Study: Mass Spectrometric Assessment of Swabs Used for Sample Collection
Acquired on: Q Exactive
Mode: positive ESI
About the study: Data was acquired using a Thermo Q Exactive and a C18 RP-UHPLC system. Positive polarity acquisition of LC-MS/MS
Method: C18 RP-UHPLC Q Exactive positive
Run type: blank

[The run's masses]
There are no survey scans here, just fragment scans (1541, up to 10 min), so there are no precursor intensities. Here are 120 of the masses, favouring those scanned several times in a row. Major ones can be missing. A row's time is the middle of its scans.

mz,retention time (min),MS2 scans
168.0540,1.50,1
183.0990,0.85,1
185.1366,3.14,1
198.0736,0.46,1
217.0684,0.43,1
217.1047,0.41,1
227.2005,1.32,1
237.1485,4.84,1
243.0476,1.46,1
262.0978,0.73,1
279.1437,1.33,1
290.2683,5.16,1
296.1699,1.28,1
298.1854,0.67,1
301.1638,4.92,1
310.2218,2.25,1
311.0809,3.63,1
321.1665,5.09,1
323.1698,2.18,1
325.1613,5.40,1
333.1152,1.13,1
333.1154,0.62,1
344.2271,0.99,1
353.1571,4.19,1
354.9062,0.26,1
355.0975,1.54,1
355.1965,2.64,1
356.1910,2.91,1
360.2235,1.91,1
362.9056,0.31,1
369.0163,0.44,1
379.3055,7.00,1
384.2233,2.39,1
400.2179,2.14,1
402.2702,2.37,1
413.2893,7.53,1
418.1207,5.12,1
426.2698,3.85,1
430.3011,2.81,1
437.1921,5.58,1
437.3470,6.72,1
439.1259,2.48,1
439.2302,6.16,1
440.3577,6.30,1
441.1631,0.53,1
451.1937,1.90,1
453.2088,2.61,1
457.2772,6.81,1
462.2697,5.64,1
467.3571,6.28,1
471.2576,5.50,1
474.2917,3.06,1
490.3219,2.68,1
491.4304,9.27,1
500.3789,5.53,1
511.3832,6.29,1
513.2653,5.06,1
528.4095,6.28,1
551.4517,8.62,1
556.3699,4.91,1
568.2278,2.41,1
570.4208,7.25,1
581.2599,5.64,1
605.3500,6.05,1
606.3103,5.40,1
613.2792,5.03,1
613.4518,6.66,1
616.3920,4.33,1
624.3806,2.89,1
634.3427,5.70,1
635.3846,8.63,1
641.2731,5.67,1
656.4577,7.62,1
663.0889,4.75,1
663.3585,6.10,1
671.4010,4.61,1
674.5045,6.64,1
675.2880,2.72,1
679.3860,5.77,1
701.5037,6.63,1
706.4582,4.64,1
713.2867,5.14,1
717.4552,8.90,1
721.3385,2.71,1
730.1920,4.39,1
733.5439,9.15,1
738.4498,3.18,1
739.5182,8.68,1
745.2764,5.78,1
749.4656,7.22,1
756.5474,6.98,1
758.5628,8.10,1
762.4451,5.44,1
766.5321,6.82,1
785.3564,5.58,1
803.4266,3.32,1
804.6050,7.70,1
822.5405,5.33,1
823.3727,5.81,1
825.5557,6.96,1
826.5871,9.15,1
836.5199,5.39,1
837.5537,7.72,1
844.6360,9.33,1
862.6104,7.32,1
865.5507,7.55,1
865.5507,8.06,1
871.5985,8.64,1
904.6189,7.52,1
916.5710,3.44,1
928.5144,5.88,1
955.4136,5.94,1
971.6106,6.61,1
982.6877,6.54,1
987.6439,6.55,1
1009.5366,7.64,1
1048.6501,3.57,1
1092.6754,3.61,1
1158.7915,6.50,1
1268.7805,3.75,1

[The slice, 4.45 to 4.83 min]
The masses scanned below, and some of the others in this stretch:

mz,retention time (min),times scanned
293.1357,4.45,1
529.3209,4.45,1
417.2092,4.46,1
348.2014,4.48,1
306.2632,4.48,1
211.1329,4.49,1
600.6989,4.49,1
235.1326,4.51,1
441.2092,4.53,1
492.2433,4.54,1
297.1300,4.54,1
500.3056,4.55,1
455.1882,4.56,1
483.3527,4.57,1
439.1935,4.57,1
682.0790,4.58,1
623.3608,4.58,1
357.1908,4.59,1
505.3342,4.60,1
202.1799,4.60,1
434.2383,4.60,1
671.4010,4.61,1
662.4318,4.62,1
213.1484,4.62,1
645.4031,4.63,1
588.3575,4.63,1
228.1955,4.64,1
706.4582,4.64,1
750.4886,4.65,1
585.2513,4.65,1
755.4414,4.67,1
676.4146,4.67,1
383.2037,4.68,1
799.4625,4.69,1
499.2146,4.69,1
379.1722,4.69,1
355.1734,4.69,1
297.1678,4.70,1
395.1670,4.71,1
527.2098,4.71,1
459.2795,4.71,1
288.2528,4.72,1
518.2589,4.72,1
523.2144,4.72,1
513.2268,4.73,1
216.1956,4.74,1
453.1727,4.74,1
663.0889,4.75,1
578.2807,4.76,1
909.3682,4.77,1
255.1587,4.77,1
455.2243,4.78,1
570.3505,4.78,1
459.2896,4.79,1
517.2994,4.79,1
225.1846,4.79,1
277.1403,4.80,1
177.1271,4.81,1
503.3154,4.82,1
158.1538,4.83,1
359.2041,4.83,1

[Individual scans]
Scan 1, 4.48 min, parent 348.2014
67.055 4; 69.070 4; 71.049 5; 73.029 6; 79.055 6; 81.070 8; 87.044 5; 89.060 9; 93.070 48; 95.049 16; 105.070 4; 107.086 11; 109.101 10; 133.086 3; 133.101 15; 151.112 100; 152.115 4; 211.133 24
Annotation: Ion C16H30NO7+, likely [M+NH4]+ of C16H26O7; structure open. Confidence 0.99.
Peak formulas, by exact mass:
- 211.133: C12H19O3+
- 151.112: C10H15O+
- 109.101: C8H13+
- 107.086: C8H11+
- 105.070: C8H9+
- 95.049: C6H7O+
- 93.070: C7H9+
- 89.060: C4H9O2+
- 87.044: C4H7O2+
- 81.070: C6H9+
- 79.055: C6H7+
- 73.029: C3H5O2+
- 71.049: C4H7O+
- 67.055: C5H7+

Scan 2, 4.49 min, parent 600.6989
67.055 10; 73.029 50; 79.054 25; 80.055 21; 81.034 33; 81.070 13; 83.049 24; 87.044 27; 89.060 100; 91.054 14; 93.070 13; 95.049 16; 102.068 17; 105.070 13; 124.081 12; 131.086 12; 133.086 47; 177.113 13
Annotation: By mass alone: 105.070 C8H9+, 95.049 C6H7O+, 93.070 C7H9+, 91.054 C7H7+, 89.060 C4H9O2+, 87.044 C4H7O2+, 83.049 C5H7O+, 81.070 C6H9+, 81.034 C5H5O+, 79.054 C6H7+, 73.029 C3H5O2+, 67.055 C5H7+. Possible markers: 89.060 (polyethylene glycol unit).

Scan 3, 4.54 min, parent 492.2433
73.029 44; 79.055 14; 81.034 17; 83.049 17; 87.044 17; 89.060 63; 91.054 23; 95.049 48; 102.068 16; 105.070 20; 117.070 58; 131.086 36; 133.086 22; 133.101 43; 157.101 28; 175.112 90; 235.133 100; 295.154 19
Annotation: Ion C22H38NO11+, likely [M+NH4]+ of C22H34O11; structure open. Confidence 0.98.
Peak formulas, by exact mass:
- 295.154: C16H23O5+
- 235.133: C14H19O3+
- 175.112: C12H15O+
- 157.101: C12H13+
- 117.070: C9H9+
- 105.070: C8H9+
- 95.049: C6H7O+
- 91.054: C7H7+
- 89.060: C4H9O2+
- 87.044: C4H7O2+
- 83.049: C5H7O+
- 81.034: C5H5O+
- 79.055: C6H7+
- 73.029: C3H5O2+

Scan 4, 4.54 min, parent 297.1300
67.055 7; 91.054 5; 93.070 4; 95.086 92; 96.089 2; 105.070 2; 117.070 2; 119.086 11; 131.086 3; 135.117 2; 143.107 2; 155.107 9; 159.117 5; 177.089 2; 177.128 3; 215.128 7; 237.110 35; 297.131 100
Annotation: Ion C13H22NaO6+, likely [M+Na]+ of C13H22O6; structure open. Confidence 0.85.
Chance of each structure for C13H22O6 [M+Na]+:
- (3,5-diacetyloxy-2,4-dimethylpentyl) acetate, CC(=O)OCC(C)C(OC(C)=O)C(C)COC(C)=O 0.05
- 2,2-bis(acetyloxymethyl)pentyl acetate, CCCC(COC(C)=O)(COC(C)=O)COC(C)=O 0.05
- 4,7-diacetyloxyheptyl acetate, CC(=O)OCCCC(CCCOC(C)=O)OC(C)=O 0.04
- none of these 0.86
Peak formulas, by exact mass:
- 297.131: C13H22NaO6+ precursor
- 237.110: C11H18NaO4+
- 215.128: C11H19O4+
- 159.117: C12H15+
- 155.107: C9H15O2+
- 119.086: C9H11+
- 95.086: C7H11+
- 93.070: C7H9+
- 91.054: C7H7+
- 67.055: C5H7+

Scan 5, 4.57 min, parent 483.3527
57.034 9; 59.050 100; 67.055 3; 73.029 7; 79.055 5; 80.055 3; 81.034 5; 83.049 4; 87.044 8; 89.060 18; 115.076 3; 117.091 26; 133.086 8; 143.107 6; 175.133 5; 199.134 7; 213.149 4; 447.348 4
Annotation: [M+H]+ of C24H50O9. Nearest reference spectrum PPG (8), CC(O)COC(C)COC(C)COC(C)COC(C)COC(C)COC(C)COC(C)CO; the fit is partial, so an isomer is as likely.
Peak formulas, by exact mass:
- 175.133: C9H19O3+
- 117.091: C6H13O2+
- 115.076: C6H11O2+
- 59.050: C3H7O+
- 57.034: C3H5O+

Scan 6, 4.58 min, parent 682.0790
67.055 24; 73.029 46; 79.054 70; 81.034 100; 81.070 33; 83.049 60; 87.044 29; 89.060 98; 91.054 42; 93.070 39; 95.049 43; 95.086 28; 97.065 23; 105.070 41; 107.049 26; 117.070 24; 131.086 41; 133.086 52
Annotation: Tentative formulas, best first: C29H20N3O17+ 0.13. By mass alone: 117.070 C9H9+, 107.049 C7H7O+, 105.070 C8H9+, 97.065 C6H9O+, 95.086 C7H11+, 95.049 C6H7O+, 93.070 C7H9+, 91.054 C7H7+, 89.060 C4H9O2+, 87.044 C4H7O2+, 83.049 C5H7O+, 81.070 C6H9+, 81.034 C5H5O+, 79.054 C6H7+, 73.029 C3H5O2+, 67.055 C5H7+. Possible markers: 91.054 (benzyl or tropylium), 89.060 (polyethylene glycol unit).

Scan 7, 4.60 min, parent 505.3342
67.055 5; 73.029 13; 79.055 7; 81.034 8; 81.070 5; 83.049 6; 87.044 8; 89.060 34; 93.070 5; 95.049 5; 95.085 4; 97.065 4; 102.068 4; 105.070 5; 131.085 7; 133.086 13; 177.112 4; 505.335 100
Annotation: Comes out with scan 5, and together they fit one molecule, C24H50O9, as [M+H]+ there and [M+Na]+ here. The ion is then C24H50NaO9+.
Peak formulas, by exact mass:
- 505.335: C24H50NaO9+ precursor
- 105.070: C8H9+
- 97.065: C6H9O+
- 95.085: C7H11+
- 95.049: C6H7O+
- 93.070: C7H9+
- 89.060: C4H9O2+
- 87.044: C4H7O2+
- 83.049: C5H7O+
- 81.070: C6H9+
- 81.034: C5H5O+
- 79.055: C6H7+
- 73.029: C3H5O2+
- 67.055: C5H7+

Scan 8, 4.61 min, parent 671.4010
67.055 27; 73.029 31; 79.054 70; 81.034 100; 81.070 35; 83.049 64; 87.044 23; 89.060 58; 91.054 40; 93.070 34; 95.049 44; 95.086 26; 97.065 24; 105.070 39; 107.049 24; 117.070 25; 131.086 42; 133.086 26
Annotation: [M+H]+ of C35H58O12; best candidate, uncertain: Pentamycin, CCCCCC(O)C1C(=O)OC(C)C(O)C=CC=CC=CC=CC=C(C)C(O)C(O)C(O)CC(O)CC(O)CC(O)CC(O)CC1O. Confidence 0.56.
Peak formulas, by exact mass:
- 117.070: C9H9+
- 107.049: C7H7O+
- 105.070: C8H9+
- 97.065: C6H9O+
- 95.086: C7H11+
- 95.049: C6H7O+
- 93.070: C7H9+
- 91.054: C7H7+
- 89.060: C4H9O2+
- 87.044: C4H7O2+
- 83.049: C5H7O+
- 81.070: C6H9+
- 81.034: C5H5O+
- 79.054: C6H7+
- 73.029: C3H5O2+
- 67.055: C5H7+

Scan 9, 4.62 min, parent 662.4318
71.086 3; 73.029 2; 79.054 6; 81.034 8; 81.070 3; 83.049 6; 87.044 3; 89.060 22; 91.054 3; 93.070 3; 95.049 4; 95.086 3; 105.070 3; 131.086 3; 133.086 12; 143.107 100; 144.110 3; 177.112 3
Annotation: Likely CCCCCC(=O)OCCOCCOCCOCCOCCOCCOCCOCCOCCOCCOCCOCCO (C30H60O14, [M+NH4]+). Confidence 0.72.
Chance of each structure for C30H60O14 [M+NH4]+:
- CCCCCC(=O)OCCOCCOCCOCCOCCOCCOCCOCCOCCOCCOCCOCCO 0.72
- none of these 0.28
Peak formulas, by exact mass:
- 143.107: C8H15O2+ (piece *CCOC(=O)CCCCC)
- 89.060: C4H9O2+ (piece *CCOCCO)
- 83.049: C5H7O+
- 81.034: C5H5O+
- 79.054: C6H7+

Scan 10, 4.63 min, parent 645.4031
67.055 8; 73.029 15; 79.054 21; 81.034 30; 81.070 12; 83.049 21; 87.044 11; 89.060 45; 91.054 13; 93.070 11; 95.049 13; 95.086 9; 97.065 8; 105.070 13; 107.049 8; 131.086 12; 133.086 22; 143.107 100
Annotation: Appears at about the same time as scan 9, and together they fit one molecule, C30H60O14, as [M+NH4]+ there and [M+H]+ here. The ion is then C30H61O14+.
Chance of each structure for C30H60O14 [M+H]+:
- CCCCCC(=O)OCCOCCOCCOCCOCCOCCOCCOCCOCCOCCOCCOCCO 0.43
- none of these 0.57
Peak formulas, by exact mass:
- 143.107: C8H15O2+
- 107.049: C7H7O+
- 105.070: C8H9+
- 97.065: C6H9O+
- 95.086: C7H11+
- 95.049: C6H7O+
- 93.070: C7H9+
- 91.054: C7H7+
- 89.060: C4H9O2+
- 87.044: C4H7O2+
- 83.049: C5H7O+
- 81.070: C6H9+
- 81.034: C5H5O+
- 79.054: C6H7+
- 73.029: C3H5O2+
- 67.055: C5H7+

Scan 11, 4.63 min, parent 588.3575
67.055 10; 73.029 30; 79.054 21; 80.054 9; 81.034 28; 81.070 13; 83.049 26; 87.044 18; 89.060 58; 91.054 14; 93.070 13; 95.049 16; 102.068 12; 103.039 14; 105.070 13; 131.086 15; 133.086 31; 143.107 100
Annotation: Tentatively CCCCCC(=O)OCCOCCOCCOCCOCCOCCOCCOCCOCCOCC(=O)O or a related isomer (C26H50O13, [M+NH4]+). Confidence 0.50.
Chance of each structure for C26H50O13 [M+NH4]+:
- CCCCCC(=O)OCCOCCOCCOCCOCCOCCOCCOCCOCCOCC(=O)O 0.29
- none of these 0.71
Peak formulas, by exact mass:
- 143.107: C8H15O2+
- 105.070: C8H9+
- 103.039: C4H7O3+
- 95.049: C6H7O+
- 93.070: C7H9+
- 91.054: C7H7+
- 89.060: C4H9O2+
- 87.044: C4H7O2+
- 83.049: C5H7O+
- 81.070: C6H9+
- 81.034: C5H5O+
- 79.054: C6H7+
- 73.029: C3H5O2+
- 67.055: C5H7+

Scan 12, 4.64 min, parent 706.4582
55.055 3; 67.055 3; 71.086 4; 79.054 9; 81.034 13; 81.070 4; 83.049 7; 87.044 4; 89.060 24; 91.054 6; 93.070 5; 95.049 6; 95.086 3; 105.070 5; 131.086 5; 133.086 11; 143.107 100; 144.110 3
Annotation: Ion C32H68NO15+, likely [M+NH4]+ of C32H64O15; structure open. Confidence 0.89.
Chance of each structure for C32H64O15 [M+NH4]+:
- CCCCCC(=O)OCCOCCOCCOCCOCCOCCOCCOCCOCCOCCOCCOCCOCCO (in silico) 0.12
- none of these 0.88
Peak formulas, by exact mass:
- 143.107: C8H15O2+
- 105.070: C8H9+
- 95.049: C6H7O+
- 93.070: C7H9+
- 91.054: C7H7+
- 89.060: C4H9O2+
- 87.044: C4H7O2+
- 83.049: C5H7O+
- 81.070: C6H9+
- 81.034: C5H5O+
- 79.054: C6H7+

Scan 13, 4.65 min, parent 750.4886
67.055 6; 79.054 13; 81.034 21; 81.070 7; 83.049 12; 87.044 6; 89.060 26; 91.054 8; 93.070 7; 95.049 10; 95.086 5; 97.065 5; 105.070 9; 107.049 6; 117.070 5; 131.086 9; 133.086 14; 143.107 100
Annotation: By mass alone: 143.107 C8H15O2+, 107.049 C7H7O+, 105.070 C8H9+, 95.086 C7H11+, 95.049 C6H7O+, 93.070 C7H9+, 91.054 C7H7+, 89.060 C4H9O2+, 87.044 C4H7O2+, 83.049 C5H7O+, 81.070 C6H9+, 81.034 C5H5O+, 79.054 C6H7+, 67.055 C5H7+. Possible markers: 89.060 (polyethylene glycol unit).

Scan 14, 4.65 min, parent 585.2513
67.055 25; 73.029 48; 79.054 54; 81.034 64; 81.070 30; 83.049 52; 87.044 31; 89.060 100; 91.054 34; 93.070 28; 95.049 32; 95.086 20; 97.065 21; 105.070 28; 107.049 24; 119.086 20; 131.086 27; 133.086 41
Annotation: Tentative formulas, best first: C26H42NaO13+ 0.32. By mass alone: 119.086 C9H11+, 107.049 C7H7O+, 105.070 C8H9+, 97.065 C6H9O+, 95.086 C7H11+, 95.049 C6H7O+, 93.070 C7H9+, 91.054 C7H7+, 89.060 C4H9O2+, 87.044 C4H7O2+, 83.049 C5H7O+, 81.070 C6H9+, 81.034 C5H5O+, 79.054 C6H7+, 73.029 C3H5O2+, 67.055 C5H7+. Possible markers: 91.054 (benzyl or tropylium), 89.060 (polyethylene glycol unit).

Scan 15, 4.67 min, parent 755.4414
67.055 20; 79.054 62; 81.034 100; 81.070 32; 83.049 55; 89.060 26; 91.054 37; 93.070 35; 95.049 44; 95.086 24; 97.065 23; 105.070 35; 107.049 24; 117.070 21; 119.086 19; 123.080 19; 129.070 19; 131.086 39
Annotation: Ion C34H68NaO16+, likely [M+Na]+ of C34H68O16; structure open. This ion alone may not settle the call. Confidence 0.71.
Peak formulas, by exact mass:
- 129.070: C10H9+
- 123.080: C8H11O+
- 119.086: C9H11+
- 117.070: C9H9+
- 107.049: C7H7O+
- 105.070: C8H9+
- 97.065: C6H9O+
- 95.086: C7H11+
- 95.049: C6H7O+
- 93.070: C7H9+
- 91.054: C7H7+
- 89.060: C4H9O2+
- 83.049: C5H7O+
- 81.070: C6H9+
- 81.034: C5H5O+
- 79.054: C6H7+
- 67.055: C5H7+

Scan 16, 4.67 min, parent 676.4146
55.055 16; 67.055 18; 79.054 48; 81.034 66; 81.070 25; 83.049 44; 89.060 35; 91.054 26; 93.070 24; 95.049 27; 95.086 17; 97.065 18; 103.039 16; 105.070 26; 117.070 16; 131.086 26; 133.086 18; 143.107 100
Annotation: By mass alone: 143.107 C8H15O2+, 117.070 C9H9+, 105.070 C8H9+, 103.039 C4H7O3+, 97.065 C6H9O+, 95.086 C7H11+, 95.049 C6H7O+, 93.070 C7H9+, 91.054 C7H7+, 89.060 C4H9O2+, 83.049 C5H7O+, 81.070 C6H9+, 81.034 C5H5O+, 79.054 C6H7+, 67.055 C5H7+, 55.055 C4H7+. Possible markers: 91.054 (benzyl or tropylium), 89.060 (polyethylene glycol unit).

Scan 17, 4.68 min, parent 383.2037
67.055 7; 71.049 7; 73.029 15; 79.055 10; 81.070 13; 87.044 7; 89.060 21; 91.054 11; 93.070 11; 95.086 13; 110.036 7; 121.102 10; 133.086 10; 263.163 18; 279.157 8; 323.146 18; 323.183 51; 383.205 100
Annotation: Tentative composition C18H32NaO7+. Confidence 0.56.
Peak formulas, by exact mass:
- 383.205: C18H32NaO7+ precursor
- 323.183: C16H28NaO5+
- 323.146: C15H24NaO6+
- 279.157: C14H24NaO4+
- 263.163: C14H24NaO3+
- 121.102: C9H13+
- 110.036: C6H6O2+•
- 95.086: C7H11+
- 93.070: C7H9+
- 91.054: C7H7+
- 89.060: C4H9O2+
- 87.044: C4H7O2+
- 81.070: C6H9+
- 79.055: C6H7+
- 73.029: C3H5O2+
- 71.049: C4H7O+
- 67.055: C5H7+

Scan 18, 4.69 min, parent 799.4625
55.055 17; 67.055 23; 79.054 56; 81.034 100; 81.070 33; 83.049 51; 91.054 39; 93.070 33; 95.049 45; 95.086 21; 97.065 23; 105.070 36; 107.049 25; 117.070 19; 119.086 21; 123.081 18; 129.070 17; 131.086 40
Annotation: By mass alone: 129.070 C10H9+, 123.081 C8H11O+, 119.086 C9H11+, 117.070 C9H9+, 107.049 C7H7O+, 105.070 C8H9+, 97.065 C6H9O+, 95.086 C7H11+, 95.049 C6H7O+, 93.070 C7H9+, 91.054 C7H7+, 83.049 C5H7O+, 81.070 C6H9+, 81.034 C5H5O+, 79.054 C6H7+, 67.055 C5H7+. Possible markers: 91.054 (benzyl or tropylium).

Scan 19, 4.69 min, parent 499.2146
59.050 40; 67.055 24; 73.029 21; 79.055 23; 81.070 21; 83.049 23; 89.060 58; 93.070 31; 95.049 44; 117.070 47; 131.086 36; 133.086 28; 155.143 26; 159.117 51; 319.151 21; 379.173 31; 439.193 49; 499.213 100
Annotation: Tentative formulas, best first: C22H36NaO11+ 0.35. Mass differences fit C2H4O2 to 439.193, C6H12O6 to 319.151. By mass alone: 159.117 C12H15+, 155.143 C10H19O+, 117.070 C9H9+, 95.049 C6H7O+, 93.070 C7H9+, 89.060 C4H9O2+, 83.049 C5H7O+, 81.070 C6H9+, 79.055 C6H7+, 73.029 C3H5O2+, 67.055 C5H7+, 59.050 C3H7O+. Possible markers: 89.060 (polyethylene glycol unit).

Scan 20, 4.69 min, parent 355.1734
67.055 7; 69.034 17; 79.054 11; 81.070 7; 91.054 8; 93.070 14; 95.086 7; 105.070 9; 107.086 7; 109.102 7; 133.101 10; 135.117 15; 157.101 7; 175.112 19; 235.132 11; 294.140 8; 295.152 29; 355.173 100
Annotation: Tentative composition C16H28NaO7+. Confidence 0.61.
Peak formulas, by exact mass:
- 355.173: C16H28NaO7+ precursor
- 295.152: C14H24NaO5+
- 235.132: C14H19O3+
- 175.112: C12H15O+
- 157.101: C12H13+
- 135.117: C10H15+
- 109.102: C8H13+
- 107.086: C8H11+
- 105.070: C8H9+
- 95.086: C7H11+
- 93.070: C7H9+
- 91.054: C7H7+
- 81.070: C6H9+
- 79.054: C6H7+
- 69.034: C4H5O+
- 67.055: C5H7+

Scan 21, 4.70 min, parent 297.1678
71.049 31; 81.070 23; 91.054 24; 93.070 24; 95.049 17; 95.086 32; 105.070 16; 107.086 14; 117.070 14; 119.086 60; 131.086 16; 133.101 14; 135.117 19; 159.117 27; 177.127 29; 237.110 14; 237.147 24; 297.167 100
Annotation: Mass differences fit C2H4O2 to 237.147. By mass alone: 159.117 C12H15+, 135.117 C10H15+, 119.086 C9H11+, 117.070 C9H9+, 107.086 C8H11+, 105.070 C8H9+, 95.086 C7H11+, 95.049 C6H7O+, 93.070 C7H9+, 91.054 C7H7+, 81.070 C6H9+, 71.049 C4H7O+. Possible markers: 91.054 (benzyl or tropylium).

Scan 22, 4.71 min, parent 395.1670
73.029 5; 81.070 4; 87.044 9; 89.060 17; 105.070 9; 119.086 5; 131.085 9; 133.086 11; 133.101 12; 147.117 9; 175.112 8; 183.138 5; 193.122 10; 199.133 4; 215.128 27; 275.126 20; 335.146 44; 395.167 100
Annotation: Ion C18H28NaO8+, likely [M+Na]+ of C18H28O8; structure open. Confidence 0.78.
Peak formulas, by exact mass:
- 395.167: C18H28NaO8+ precursor
- 335.146: C16H24NaO6+
- 275.126: C14H20NaO4+
- 215.128: C11H19O4+
- 199.133: C11H19O3+
- 193.122: C12H17O2+
- 183.138: C11H19O2+
- 175.112: C12H15O+
- 147.117: C11H15+
- 119.086: C9H11+
- 105.070: C8H9+
- 89.060: C4H9O2+
- 87.044: C4H7O2+
- 81.070: C6H9+
- 73.029: C3H5O2+

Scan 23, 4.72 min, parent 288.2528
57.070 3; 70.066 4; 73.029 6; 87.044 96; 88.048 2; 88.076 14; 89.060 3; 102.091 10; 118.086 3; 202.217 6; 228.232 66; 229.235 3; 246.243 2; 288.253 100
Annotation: Ion C16H34NO3+, likely [M+H]+ of C16H33NO3; structure open. Confidence 0.92.
Chance of each structure for C16H33NO3 [M+H]+:
- CCCCCCCCCCN(CCO)CCOC(C)=O (in silico) 0.20
- none of these 0.80
Peak formulas, by exact mass:
- 288.253: C16H34NO3+ precursor
- 228.232: C14H30NO+
- 202.217: C12H28NO+
- 102.091: C5H12NO+
- 88.076: C4H10NO+
- 87.044: C4H7O2+
- 73.029: C3H5O2+
- 70.066: C4H8N+

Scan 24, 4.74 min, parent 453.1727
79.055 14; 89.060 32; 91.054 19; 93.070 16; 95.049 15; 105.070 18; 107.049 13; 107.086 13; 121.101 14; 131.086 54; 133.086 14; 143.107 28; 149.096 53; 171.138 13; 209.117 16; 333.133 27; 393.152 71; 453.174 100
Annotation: Ion C20H30NaO10+, likely [M+Na]+ of C20H30O10; structure open. Confidence 0.91.
Chance of each structure for C20H30O10 [M+Na]+:
- CC(=O)OC(C)CC(CC(CC1CC(OC(C)=O)CC(=O)O1)OC(C)=O)OC(C)=O 0.24
- CC(=O)OCC1C(COC(C)=O)C(COC(C)=O)C(COC(C)=O)C1COC(C)=O 0.08
- none of these 0.68
Peak formulas, by exact mass:
- 453.174: C20H30NaO10+ precursor
- 393.152: C18H26NaO8+
- 333.133: C18H21O6+
- 209.117: C12H17O3+
- 171.138: C10H19O2+
- 149.096: C10H13O+
- 143.107: C8H15O2+
- 121.101: C9H13+
- 107.086: C8H11+
- 107.049: C7H7O+
- 105.070: C8H9+
- 95.049: C6H7O+
- 93.070: C7H9+
- 91.054: C7H7+
- 89.060: C4H9O2+
- 79.055: C6H7+

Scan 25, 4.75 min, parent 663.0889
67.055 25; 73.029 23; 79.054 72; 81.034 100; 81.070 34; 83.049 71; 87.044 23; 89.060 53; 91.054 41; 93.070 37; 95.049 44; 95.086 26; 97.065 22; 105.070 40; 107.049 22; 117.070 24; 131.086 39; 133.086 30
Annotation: Tentative formulas, best first: C21H27O24+ 0.87. If right, neutral C21H26O24, [M+H]+. Under C21H27O24+: assigned product ions: 117.070 C9H9+, 107.049 C7H7O+, 105.070 C8H9+, 97.065 C6H9O+, 95.086 C7H11+, 95.049 C6H7O+, 93.070 C7H9+, 91.054 C7H7+, 89.060 C4H9O2+, 87.044 C4H7O2+, 83.049 C5H7O+, 81.070 C6H9+, 81.034 C5H5O+, 79.054 C6H7+, 73.029 C3H5O2+, 67.055 C5H7+.

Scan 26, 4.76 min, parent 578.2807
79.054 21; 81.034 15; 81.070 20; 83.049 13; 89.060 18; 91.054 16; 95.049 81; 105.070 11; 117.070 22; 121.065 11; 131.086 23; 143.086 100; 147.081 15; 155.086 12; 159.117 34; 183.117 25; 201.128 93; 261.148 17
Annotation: Ion C26H44NO13+, likely [M+NH4]+ of C26H40O13; structure open. Confidence 0.88.
Peak formulas, by exact mass:
- 261.148: C16H21O3+
- 201.128: C14H17O+
- 183.117: C14H15+
- 159.117: C12H15+
- 155.086: C12H11+
- 147.081: C10H11O+
- 143.086: C11H11+
- 121.065: C8H9O+
- 117.070: C9H9+
- 105.070: C8H9+
- 95.049: C6H7O+
- 91.054: C7H7+
- 89.060: C4H9O2+
- 83.049: C5H7O+
- 81.070: C6H9+
- 81.034: C5H5O+
- 79.054: C6H7+

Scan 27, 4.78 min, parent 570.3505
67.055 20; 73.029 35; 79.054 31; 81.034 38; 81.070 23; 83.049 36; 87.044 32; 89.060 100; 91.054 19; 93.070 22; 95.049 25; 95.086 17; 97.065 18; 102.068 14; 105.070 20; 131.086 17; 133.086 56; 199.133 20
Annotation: Tentative composition C26H52NO12+. This ion alone may not settle the call. Confidence 0.51.
Peak formulas, by exact mass:
- 199.133: C11H19O3+
- 105.070: C8H9+
- 97.065: C6H9O+
- 95.086: C7H11+
- 95.049: C6H7O+
- 93.070: C7H9+
- 91.054: C7H7+
- 89.060: C4H9O2+
- 87.044: C4H7O2+
- 83.049: C5H7O+
- 81.070: C6H9+
- 81.034: C5H5O+
- 79.054: C6H7+
- 73.029: C3H5O2+
- 67.055: C5H7+

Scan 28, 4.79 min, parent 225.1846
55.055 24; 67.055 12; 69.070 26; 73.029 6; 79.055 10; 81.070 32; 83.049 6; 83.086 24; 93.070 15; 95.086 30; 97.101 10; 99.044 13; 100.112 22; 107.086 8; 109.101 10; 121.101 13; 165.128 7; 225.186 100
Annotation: The ion is C14H25O2+. Confidence 1.00.
Peak formulas, by exact mass:
- 225.186: C14H25O2+ precursor
- 165.128: C11H17O+
- 121.101: C9H13+
- 109.101: C8H13+
- 107.086: C8H11+
- 99.044: C5H7O2+
- 97.101: C7H13+
- 95.086: C7H11+
- 93.070: C7H9+
- 83.086: C6H11+
- 83.049: C5H7O+
- 81.070: C6H9+
- 79.055: C6H7+
- 73.029: C3H5O2+
- 69.070: C5H9+
- 67.055: C5H7+
- 55.055: C4H7+

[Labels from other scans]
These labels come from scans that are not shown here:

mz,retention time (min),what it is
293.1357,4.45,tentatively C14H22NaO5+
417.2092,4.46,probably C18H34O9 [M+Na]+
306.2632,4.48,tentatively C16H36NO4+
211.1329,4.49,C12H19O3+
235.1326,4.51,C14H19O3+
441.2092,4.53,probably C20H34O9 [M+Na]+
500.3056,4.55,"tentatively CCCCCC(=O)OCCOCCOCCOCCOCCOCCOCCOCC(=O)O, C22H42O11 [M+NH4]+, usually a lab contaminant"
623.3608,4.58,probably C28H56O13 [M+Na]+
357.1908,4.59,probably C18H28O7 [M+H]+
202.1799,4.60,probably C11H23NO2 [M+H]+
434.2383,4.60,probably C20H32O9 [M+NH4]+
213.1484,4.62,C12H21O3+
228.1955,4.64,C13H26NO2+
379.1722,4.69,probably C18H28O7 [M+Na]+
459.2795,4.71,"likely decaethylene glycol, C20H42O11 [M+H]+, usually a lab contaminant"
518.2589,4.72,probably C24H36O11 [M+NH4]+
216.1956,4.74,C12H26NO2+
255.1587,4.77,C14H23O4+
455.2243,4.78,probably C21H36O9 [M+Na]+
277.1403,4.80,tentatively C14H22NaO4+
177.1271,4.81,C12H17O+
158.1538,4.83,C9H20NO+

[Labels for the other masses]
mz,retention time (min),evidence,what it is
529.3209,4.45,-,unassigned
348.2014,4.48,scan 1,probably C16H26O7 [M+NH4]+
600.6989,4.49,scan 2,unassigned
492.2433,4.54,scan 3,probably C22H34O11 [M+NH4]+
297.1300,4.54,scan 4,probably C13H22O6 [M+Na]+
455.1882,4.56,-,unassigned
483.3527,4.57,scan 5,"tentatively PPG (8) or an isomer, C24H50O9 [M+H]+, usually a lab contaminant"
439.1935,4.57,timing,probably [M+Na]+ of the molecule that gives 434.2383 (C20H32O9)
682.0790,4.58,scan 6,unassigned
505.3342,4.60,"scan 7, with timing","probably [M+Na]+ of the molecule that gives 483.3527 (tentatively PPG (8) or an isomer), usually a lab contaminant"
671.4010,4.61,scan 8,"tentatively Pentamycin, C35H58O12 [M+H]+"
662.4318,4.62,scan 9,"likely CCCCCC(=O)OCCOCCOCCOCCOCCOCCOCCOCCOCCOCCOCCOCCO, C30H60O14 [M+NH4]+, usually a lab contaminant"
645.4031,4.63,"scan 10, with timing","probably [M+H]+ of the molecule that gives 662.4318 (C30H60O14), usually a lab contaminant"
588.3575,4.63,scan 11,"tentatively CCCCCC(=O)OCCOCCOCCOCCOCCOCCOCCOCCOCCOCC(=O)O or an isomer, C26H50O13 [M+NH4]+, usually a lab contaminant"
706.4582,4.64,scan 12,probably C32H64O15 [M+NH4]+
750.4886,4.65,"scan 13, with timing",probably [M+NH4]+ of the molecule that gives 755.4414 (C34H68O16)
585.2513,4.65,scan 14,unassigned
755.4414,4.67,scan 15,probably C34H68O16 [M+Na]+
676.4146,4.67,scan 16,unassigned
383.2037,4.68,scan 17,tentatively C18H32NaO7+
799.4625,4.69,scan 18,unassigned
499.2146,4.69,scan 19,unassigned
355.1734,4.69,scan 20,"tentatively C16H28NaO7+, in a PEG-type series, so probably a contaminant"
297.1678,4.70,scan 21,unassigned
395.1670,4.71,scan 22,probably C18H28O8 [M+Na]+
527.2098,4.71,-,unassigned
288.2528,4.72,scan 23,probably C16H33NO3 [M+H]+
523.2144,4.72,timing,probably [M+Na]+ of the molecule that gives 518.2589 (C24H36O11)
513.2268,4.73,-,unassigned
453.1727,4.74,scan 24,probably C20H30O10 [M+Na]+
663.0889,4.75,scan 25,unassigned
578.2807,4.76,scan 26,probably C26H40O13 [M+NH4]+
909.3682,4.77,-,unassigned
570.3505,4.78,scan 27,tentatively C26H52NO12+
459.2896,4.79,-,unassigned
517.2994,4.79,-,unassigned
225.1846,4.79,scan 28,C14H25O2+
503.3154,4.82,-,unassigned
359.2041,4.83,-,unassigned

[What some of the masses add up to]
- At 4.57 min, 2 masses probably come from one molecule, tentatively PPG (8) or an isomer (C24H50O9), usually a lab contaminant: 483.3527 [M+H]+ and 505.3342 [M+Na]+.
- At 4.60 min, 2 masses probably come from one molecule, C20H32O9: 434.2383 [M+NH4]+ and 439.1935 [M+Na]+.
- At 4.62 min, 2 masses probably come from one molecule, likely CCCCCC(=O)OCCOCCOCCOCCOCCOCCOCCOCCOCCOCCOCCOCCO (C30H60O14), usually a lab contaminant: 662.4318 [M+NH4]+ and 645.4031 [M+H]+.
- At 4.67 min, 2 masses probably come from one molecule, C34H68O16: 755.4414 [M+Na]+ and 750.4886 [M+NH4]+.
- At 4.72 min, 2 masses probably come from one molecule, C24H36O11: 518.2589 [M+NH4]+ and 523.2144 [M+Na]+.